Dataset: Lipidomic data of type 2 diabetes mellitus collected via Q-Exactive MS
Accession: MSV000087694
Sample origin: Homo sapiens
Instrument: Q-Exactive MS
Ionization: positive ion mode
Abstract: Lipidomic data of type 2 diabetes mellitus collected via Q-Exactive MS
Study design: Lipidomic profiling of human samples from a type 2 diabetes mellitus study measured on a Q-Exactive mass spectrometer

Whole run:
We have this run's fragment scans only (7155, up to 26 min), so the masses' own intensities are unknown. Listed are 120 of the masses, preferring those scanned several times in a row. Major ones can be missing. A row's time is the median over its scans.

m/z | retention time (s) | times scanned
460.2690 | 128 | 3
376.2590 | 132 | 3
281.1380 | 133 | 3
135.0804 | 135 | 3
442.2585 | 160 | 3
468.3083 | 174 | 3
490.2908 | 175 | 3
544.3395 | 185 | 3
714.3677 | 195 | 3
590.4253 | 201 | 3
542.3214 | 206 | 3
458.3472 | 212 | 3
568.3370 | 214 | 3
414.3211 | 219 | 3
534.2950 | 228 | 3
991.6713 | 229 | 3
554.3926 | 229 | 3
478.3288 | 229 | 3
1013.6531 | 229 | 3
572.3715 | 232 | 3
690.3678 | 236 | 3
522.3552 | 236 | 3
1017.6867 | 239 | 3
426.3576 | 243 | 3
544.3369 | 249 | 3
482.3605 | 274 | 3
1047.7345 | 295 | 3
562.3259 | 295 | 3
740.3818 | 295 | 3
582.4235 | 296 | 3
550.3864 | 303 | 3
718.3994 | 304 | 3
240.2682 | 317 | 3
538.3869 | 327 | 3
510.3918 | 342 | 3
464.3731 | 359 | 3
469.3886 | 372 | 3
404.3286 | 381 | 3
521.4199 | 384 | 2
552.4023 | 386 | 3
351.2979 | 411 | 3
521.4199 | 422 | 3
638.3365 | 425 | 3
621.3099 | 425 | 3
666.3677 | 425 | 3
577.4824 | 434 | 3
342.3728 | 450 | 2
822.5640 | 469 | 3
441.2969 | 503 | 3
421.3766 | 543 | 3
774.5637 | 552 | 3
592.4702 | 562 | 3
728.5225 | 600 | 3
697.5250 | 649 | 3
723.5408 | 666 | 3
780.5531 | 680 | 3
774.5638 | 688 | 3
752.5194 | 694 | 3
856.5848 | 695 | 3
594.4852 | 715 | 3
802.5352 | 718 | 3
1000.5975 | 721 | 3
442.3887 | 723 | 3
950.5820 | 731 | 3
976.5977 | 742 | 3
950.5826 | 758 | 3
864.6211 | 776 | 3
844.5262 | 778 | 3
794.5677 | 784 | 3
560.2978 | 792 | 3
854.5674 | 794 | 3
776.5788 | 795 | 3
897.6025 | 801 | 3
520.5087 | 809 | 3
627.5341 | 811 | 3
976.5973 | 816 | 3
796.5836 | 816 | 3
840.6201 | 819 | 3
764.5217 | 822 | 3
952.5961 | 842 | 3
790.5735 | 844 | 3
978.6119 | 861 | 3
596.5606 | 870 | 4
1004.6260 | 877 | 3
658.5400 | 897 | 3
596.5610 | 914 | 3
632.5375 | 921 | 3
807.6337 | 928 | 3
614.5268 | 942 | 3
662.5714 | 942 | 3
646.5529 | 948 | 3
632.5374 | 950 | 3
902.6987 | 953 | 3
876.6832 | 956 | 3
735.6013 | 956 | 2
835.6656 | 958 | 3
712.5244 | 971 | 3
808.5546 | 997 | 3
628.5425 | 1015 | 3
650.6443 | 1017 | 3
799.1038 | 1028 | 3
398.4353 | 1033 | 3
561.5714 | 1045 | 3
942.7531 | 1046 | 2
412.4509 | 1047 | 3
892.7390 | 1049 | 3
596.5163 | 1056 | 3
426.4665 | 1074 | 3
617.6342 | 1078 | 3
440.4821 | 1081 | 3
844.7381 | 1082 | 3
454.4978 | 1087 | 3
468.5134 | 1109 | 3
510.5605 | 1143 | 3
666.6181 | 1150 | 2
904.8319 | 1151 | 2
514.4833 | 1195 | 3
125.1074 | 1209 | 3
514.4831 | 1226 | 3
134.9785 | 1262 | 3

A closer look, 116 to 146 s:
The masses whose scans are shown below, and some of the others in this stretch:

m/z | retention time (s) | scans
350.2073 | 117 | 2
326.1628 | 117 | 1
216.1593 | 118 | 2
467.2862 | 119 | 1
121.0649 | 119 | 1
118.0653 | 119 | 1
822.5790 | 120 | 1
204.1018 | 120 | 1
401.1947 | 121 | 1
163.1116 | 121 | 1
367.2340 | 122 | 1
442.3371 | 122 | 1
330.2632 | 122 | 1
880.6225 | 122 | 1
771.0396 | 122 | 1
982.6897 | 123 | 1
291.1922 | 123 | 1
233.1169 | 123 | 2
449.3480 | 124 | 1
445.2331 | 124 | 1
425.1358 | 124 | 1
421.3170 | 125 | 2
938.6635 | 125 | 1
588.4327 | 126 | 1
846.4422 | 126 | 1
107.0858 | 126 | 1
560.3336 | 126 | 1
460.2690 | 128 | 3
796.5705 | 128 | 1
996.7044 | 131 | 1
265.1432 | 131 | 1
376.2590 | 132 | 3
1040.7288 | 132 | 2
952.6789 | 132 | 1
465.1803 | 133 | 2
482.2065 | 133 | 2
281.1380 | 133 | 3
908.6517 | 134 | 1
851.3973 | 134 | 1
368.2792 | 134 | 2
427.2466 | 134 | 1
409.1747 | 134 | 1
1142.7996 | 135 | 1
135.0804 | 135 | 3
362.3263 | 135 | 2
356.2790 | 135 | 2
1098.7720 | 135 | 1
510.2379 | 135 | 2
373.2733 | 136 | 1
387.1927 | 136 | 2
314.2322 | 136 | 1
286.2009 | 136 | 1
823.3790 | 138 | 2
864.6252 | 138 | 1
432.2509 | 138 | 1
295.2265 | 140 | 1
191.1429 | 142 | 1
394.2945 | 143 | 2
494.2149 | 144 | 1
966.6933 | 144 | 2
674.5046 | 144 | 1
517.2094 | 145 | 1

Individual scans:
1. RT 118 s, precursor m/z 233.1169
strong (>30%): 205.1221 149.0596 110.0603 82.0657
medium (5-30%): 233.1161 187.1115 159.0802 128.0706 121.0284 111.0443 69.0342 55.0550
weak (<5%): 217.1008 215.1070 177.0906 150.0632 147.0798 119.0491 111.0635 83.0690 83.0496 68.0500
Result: Fragments: 205.1221 C13H17O2+, 187.1115 C13H15O+, 149.0596 C9H9O2+, 121.0284 C7H5O2+, 111.0443 C6H7O2+, 69.0342 C4H5O+. Ion formula C14H17O3+; adduct and structure open.
Ranked candidates for C14H18O4 [M+H-H2O]+: 5-(4-ethoxyphenyl)-3-methyl-5-oxopentanoic acid, CCOc1ccc(C(=O)CC(C)CC(=O)O)cc1 0.15; 6-(4-ethoxyphenyl)-6-oxohexanoic acid, CCOc1ccc(C(=O)CCCCC(=O)O)cc1 0.06; 5-(3-ethoxyphenyl)-3-methyl-5-oxopentanoic acid, CCOc1cccc(C(=O)CC(C)CC(=O)O)c1 0.03; none of these 0.76

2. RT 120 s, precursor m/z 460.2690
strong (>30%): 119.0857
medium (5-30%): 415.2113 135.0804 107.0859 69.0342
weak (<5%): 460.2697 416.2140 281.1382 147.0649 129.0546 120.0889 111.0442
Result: Candidate ion formulas, none certain: C26H38NO6+, score 0.84. Under C26H38NO6+: peaks explained: 415.2113 C24H31O6+, 135.0804 C9H11O+, 119.0857 C9H11+.

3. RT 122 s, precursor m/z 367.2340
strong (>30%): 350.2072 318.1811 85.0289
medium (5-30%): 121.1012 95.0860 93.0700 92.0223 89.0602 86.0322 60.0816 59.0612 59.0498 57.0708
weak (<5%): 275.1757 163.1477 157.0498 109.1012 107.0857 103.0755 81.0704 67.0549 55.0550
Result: Assigned product ions: 318.1811 C17H24N3O3+, 85.0289 C4H5O2+, 57.0708 C4H9+. Tentative composition C18H31N4O4+.

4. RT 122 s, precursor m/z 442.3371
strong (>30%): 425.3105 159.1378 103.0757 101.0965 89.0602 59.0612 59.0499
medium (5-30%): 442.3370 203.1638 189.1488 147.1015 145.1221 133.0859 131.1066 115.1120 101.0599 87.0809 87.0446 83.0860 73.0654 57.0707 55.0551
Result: Fragment formulas: 101.0965 C6H13O+, 89.0602 C4H9O2+, 59.0499 C3H7O+. C21H48NO8+; most likely C21H44O8 as [M+NH4]+. No structure assigned. Class: Organooxygen compounds.
Ranked candidates for C21H44O8 [M+NH4]+: CCCCOCCOCCOCCOCCOCCOCCOCCOCCC (in silico) 0.07; CCCCOCCOCCOCCOCCOCCOCCOCCOC(C)C 0.05; none of these 0.88

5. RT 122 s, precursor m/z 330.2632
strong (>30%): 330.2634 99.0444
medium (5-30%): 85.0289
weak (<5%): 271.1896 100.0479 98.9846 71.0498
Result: Assigned product ions: 99.0444 C5H7O2+, 85.0289 C4H5O2+. Ion formula C18H36NO4+; adduct and structure open. Class: Fatty Acyls.

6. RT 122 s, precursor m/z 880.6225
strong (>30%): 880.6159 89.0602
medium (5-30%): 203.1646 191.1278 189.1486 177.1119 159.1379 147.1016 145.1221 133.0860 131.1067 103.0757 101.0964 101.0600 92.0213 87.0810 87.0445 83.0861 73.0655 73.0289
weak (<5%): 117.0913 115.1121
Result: Fragments with one fitting formula: 159.1379 C9H19O2+, 133.0860 C6H13O3+, 103.0757 C5H11O2+, 101.0964 C6H13O+, 89.0602 C4H9O2+.

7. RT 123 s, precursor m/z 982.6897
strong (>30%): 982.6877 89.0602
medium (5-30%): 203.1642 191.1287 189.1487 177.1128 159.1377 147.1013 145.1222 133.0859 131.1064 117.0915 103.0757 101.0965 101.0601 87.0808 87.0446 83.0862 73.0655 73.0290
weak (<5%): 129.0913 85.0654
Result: Fragments with one fitting formula: 145.1222 C8H17O2+, 133.0859 C6H13O3+, 103.0757 C5H11O2+, 101.0965 C6H13O+, 89.0602 C4H9O2+.

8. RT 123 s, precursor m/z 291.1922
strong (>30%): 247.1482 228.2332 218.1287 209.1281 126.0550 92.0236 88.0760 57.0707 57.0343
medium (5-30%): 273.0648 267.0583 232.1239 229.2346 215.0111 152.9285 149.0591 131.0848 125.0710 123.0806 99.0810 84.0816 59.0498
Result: Fragments with one fitting formula: 123.0806 C8H11O+, 99.0810 C6H11O+, 88.0760 C4H10NO+.

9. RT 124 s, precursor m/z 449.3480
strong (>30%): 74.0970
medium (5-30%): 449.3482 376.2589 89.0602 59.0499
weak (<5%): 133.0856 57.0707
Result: Candidate ion formulas, none certain: C25H45N4O3+, score 0.42. Fragments with one fitting formula: 89.0602 C4H9O2+, 74.0970 C4H12N+.

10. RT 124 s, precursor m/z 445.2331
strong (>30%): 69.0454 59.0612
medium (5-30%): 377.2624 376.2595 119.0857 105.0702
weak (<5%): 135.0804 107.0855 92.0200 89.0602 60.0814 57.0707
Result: Tentative composition C24H33N2O6+. This ion alone may not settle the call.

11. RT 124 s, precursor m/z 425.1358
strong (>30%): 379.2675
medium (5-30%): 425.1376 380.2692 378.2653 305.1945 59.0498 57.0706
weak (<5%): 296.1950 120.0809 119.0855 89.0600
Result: Ion formula C22H26KO6+; adduct and structure open. This ion alone may not settle the call. Much of the strong signal is not assigned to this ion.

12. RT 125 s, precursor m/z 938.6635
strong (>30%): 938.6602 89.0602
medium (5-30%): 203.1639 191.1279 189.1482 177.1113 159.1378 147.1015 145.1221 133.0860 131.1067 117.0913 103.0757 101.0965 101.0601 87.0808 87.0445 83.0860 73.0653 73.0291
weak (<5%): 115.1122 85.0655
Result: Assigned product ions: 159.1378 C9H19O2+, 145.1221 C8H17O2+, 133.0860 C6H13O3+, 103.0757 C5H11O2+, 101.0965 C6H13O+, 89.0602 C4H9O2+. Tentative composition C45H96NO18+.

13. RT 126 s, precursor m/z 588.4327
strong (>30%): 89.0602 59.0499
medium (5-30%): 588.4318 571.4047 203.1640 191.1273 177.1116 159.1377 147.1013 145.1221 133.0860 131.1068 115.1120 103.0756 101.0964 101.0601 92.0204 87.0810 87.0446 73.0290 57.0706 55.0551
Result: Fragment formulas: 133.0860 C6H13O3+, 89.0602 C4H9O2+, 59.0499 C3H7O+. C28H62NO11+; most likely C28H58O11 as [M+NH4]+. No structure assigned. Class: Organooxygen compounds.
Ranked candidates for C28H58O11 [M+NH4]+: CCCCOCCOCCOCCOCCOCCOCCOCCOCCOCCOCCOCCCC 0.22; none of these 0.78

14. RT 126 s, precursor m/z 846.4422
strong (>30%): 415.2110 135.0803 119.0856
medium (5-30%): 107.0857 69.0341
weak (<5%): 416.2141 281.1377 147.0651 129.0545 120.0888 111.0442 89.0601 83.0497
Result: C48H64NO12+; most likely C24H30O6 as [2M+NH4]+. No structure assigned. This ion alone may not settle the call.

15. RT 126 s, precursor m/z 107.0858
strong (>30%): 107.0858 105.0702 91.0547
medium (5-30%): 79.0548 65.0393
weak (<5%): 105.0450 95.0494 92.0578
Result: Ion formula C8H11+; adduct and structure open.
Ranked candidates for C8H12O [M+H-H2O]+: 2,5-dimethylcyclohexa-2,4-dien-1-ol, CC1=CC=C(C)C(O)C1 0.07; 1,5-dimethylcyclohexa-2,4-dien-1-ol, CC1=CC=CC(C)(O)C1 0.06; 1,4-dimethylcyclohexa-2,4-dien-1-ol, CC1=CCC(C)(O)C=C1 0.05; none of these 0.82

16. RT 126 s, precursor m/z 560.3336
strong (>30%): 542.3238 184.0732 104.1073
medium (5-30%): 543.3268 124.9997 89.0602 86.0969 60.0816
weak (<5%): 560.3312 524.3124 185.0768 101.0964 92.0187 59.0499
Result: Assigned ions: 542.3238 C28H49NO7P+, 184.0732 C5H15NO4P+, 104.1073 C5H14NO+, 86.0969 C5H12N+. C28H51NO8P+; most likely C28H50NO8P as [M+H]+. No structure assigned. Class: Glycerophospholipids.

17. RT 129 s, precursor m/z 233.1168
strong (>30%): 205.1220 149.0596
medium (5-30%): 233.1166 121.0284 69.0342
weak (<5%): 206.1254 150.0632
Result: Assigned ions: 205.1220 C13H17O2+, 149.0596 C9H9O2+, 121.0284 C7H5O2+, 69.0342 C4H5O+. Ion formula C14H17O3+; adduct and structure open. Class: Organooxygen compounds.

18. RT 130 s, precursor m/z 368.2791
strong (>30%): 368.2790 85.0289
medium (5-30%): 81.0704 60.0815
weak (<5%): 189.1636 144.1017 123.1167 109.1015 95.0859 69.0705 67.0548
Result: acylcarnitine; CAR 14:2; C21H37NO4; [M+H]+.

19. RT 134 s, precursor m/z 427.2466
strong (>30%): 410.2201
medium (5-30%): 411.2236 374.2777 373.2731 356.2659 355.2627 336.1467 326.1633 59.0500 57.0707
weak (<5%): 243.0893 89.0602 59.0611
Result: Candidate ion formulas, none certain: C20H36N4O4P+, score 0.39; C25H32N4NaO+, score 0.14.

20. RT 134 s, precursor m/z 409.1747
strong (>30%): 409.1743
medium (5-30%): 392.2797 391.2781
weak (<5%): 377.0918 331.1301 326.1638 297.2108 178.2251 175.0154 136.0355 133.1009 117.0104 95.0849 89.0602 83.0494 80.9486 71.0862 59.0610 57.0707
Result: Losses from the precursor: C6H6 to 331.1301. Fragments with one fitting formula: 89.0602 C4H9O2+, 83.0494 C5H7O+, 71.0862 C5H11+.

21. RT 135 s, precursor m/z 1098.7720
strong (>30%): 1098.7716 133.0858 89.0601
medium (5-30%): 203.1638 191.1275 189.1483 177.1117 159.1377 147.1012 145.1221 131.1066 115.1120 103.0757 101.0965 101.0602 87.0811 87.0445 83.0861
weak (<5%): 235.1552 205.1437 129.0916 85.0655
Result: Fragments: 133.0858 C6H13O3+, 89.0601 C4H9O2+. Tentative composition C53H112NO21+.

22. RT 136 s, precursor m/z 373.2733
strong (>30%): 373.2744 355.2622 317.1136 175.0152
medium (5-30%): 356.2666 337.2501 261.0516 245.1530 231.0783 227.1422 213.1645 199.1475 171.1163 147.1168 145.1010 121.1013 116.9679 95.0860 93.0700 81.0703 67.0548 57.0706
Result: Peaks explained: 145.1010 C11H13+, 57.0706 C4H9+. Ion formula C24H37O3+; adduct and structure open.

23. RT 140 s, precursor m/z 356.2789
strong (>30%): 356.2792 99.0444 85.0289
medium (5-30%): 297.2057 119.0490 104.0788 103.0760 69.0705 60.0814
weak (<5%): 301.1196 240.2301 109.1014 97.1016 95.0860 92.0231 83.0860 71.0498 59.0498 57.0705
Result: Fragment formulas: 119.0490 C8H7O+, 103.0760 C5H11O2+, 99.0444 C5H7O2+, 85.0289 C4H5O2+. acylcarnitine; CAR 13:1; C20H37NO4; [M+H]+.

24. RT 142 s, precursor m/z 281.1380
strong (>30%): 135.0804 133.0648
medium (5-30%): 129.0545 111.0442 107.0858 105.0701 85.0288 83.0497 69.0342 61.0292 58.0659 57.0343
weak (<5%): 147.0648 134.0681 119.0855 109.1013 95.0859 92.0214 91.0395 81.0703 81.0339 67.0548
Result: Fragment formulas: 135.0804 C9H11O+, 133.0648 C9H9O+, 107.0858 C8H11+, 85.0288 C4H5O2+, 83.0497 C5H7O+, 69.0342 C4H5O+. Ion formula C15H21O5+; adduct and structure open.

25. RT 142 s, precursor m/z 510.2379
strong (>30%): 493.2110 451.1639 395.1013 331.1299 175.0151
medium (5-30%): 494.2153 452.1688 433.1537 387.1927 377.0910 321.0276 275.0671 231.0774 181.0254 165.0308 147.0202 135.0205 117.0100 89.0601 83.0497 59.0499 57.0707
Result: Fragment formulas: 433.1537 C19H31O7P2+, 175.0151 C6H8O4P+. C22H42NO8P2+; most likely C22H38O8P2 as [M+NH4]+. No structure assigned.

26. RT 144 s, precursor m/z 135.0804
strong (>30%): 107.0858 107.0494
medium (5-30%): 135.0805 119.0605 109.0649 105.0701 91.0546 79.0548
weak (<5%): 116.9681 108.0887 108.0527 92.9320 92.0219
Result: Assigned product ions: 107.0858 C8H11+, 107.0494 C7H7O+, 105.0701 C8H9+, 91.0546 C7H7+. Ion formula C9H11O+; adduct and structure open.

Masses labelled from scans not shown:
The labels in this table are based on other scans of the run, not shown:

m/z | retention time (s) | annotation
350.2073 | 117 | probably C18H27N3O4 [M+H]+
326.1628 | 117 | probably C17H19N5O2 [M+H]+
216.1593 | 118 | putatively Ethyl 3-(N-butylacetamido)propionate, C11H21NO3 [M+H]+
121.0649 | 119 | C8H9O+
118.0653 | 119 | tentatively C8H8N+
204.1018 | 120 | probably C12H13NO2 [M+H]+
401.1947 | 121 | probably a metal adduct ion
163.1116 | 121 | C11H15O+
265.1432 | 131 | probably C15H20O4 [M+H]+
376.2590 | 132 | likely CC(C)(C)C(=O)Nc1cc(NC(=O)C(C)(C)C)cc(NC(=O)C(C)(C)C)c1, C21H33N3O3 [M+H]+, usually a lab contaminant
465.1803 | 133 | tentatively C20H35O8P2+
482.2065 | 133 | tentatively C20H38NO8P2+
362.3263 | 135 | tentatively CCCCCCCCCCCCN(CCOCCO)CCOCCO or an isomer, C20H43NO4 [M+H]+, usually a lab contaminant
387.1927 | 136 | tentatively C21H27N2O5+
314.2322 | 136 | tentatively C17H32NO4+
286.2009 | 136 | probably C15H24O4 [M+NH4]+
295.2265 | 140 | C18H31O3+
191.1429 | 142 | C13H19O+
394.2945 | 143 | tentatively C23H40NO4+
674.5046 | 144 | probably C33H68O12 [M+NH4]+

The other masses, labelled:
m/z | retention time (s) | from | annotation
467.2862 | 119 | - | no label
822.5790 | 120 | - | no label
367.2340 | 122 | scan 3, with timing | probably [M+NH4]+ of the molecule that gives 350.2073 (C18H27N3O4)
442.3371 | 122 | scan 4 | probably C21H44O8 [M+NH4]+
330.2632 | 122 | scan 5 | C18H36NO4+
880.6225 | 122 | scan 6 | no label
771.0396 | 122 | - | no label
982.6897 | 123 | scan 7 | no label
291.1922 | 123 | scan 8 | no label
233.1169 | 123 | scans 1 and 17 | C14H17O3+
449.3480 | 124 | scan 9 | no label
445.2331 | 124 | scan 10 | tentatively C24H33N2O6+
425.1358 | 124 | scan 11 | probably C22H26KO6+ (the spectrum may be mixed)
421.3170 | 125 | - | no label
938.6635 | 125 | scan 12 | tentatively C45H96NO18+
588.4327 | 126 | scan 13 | probably C28H58O11 [M+NH4]+
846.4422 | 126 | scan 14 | probably C24H30O6 [2M+NH4]+
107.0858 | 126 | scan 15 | C8H11+
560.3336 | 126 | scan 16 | probably C28H50NO8P [M+H]+
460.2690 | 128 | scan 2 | no label
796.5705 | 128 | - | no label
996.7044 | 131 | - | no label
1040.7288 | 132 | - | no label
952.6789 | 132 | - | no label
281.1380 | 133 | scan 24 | C15H21O5+
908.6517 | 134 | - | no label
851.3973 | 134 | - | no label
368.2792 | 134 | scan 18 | CAR 14:2, C21H37NO4 [M+H]+
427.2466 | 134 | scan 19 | no label
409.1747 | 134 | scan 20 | no label
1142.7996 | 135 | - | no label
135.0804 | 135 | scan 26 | C9H11O+
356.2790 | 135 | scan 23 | CAR 13:1, C20H37NO4 [M+H]+
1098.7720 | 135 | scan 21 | tentatively C53H112NO21+
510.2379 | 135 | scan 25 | probably C22H38O8P2 [M+NH4]+
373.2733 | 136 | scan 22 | probably C24H37O3+
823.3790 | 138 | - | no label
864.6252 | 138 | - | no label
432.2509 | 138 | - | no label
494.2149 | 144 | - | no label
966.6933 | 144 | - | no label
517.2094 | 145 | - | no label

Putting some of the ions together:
- At 117 s, 2 masses probably come from one molecule, C18H27N3O4: 350.2073 [M+H]+ and 367.2340 [M+NH4]+.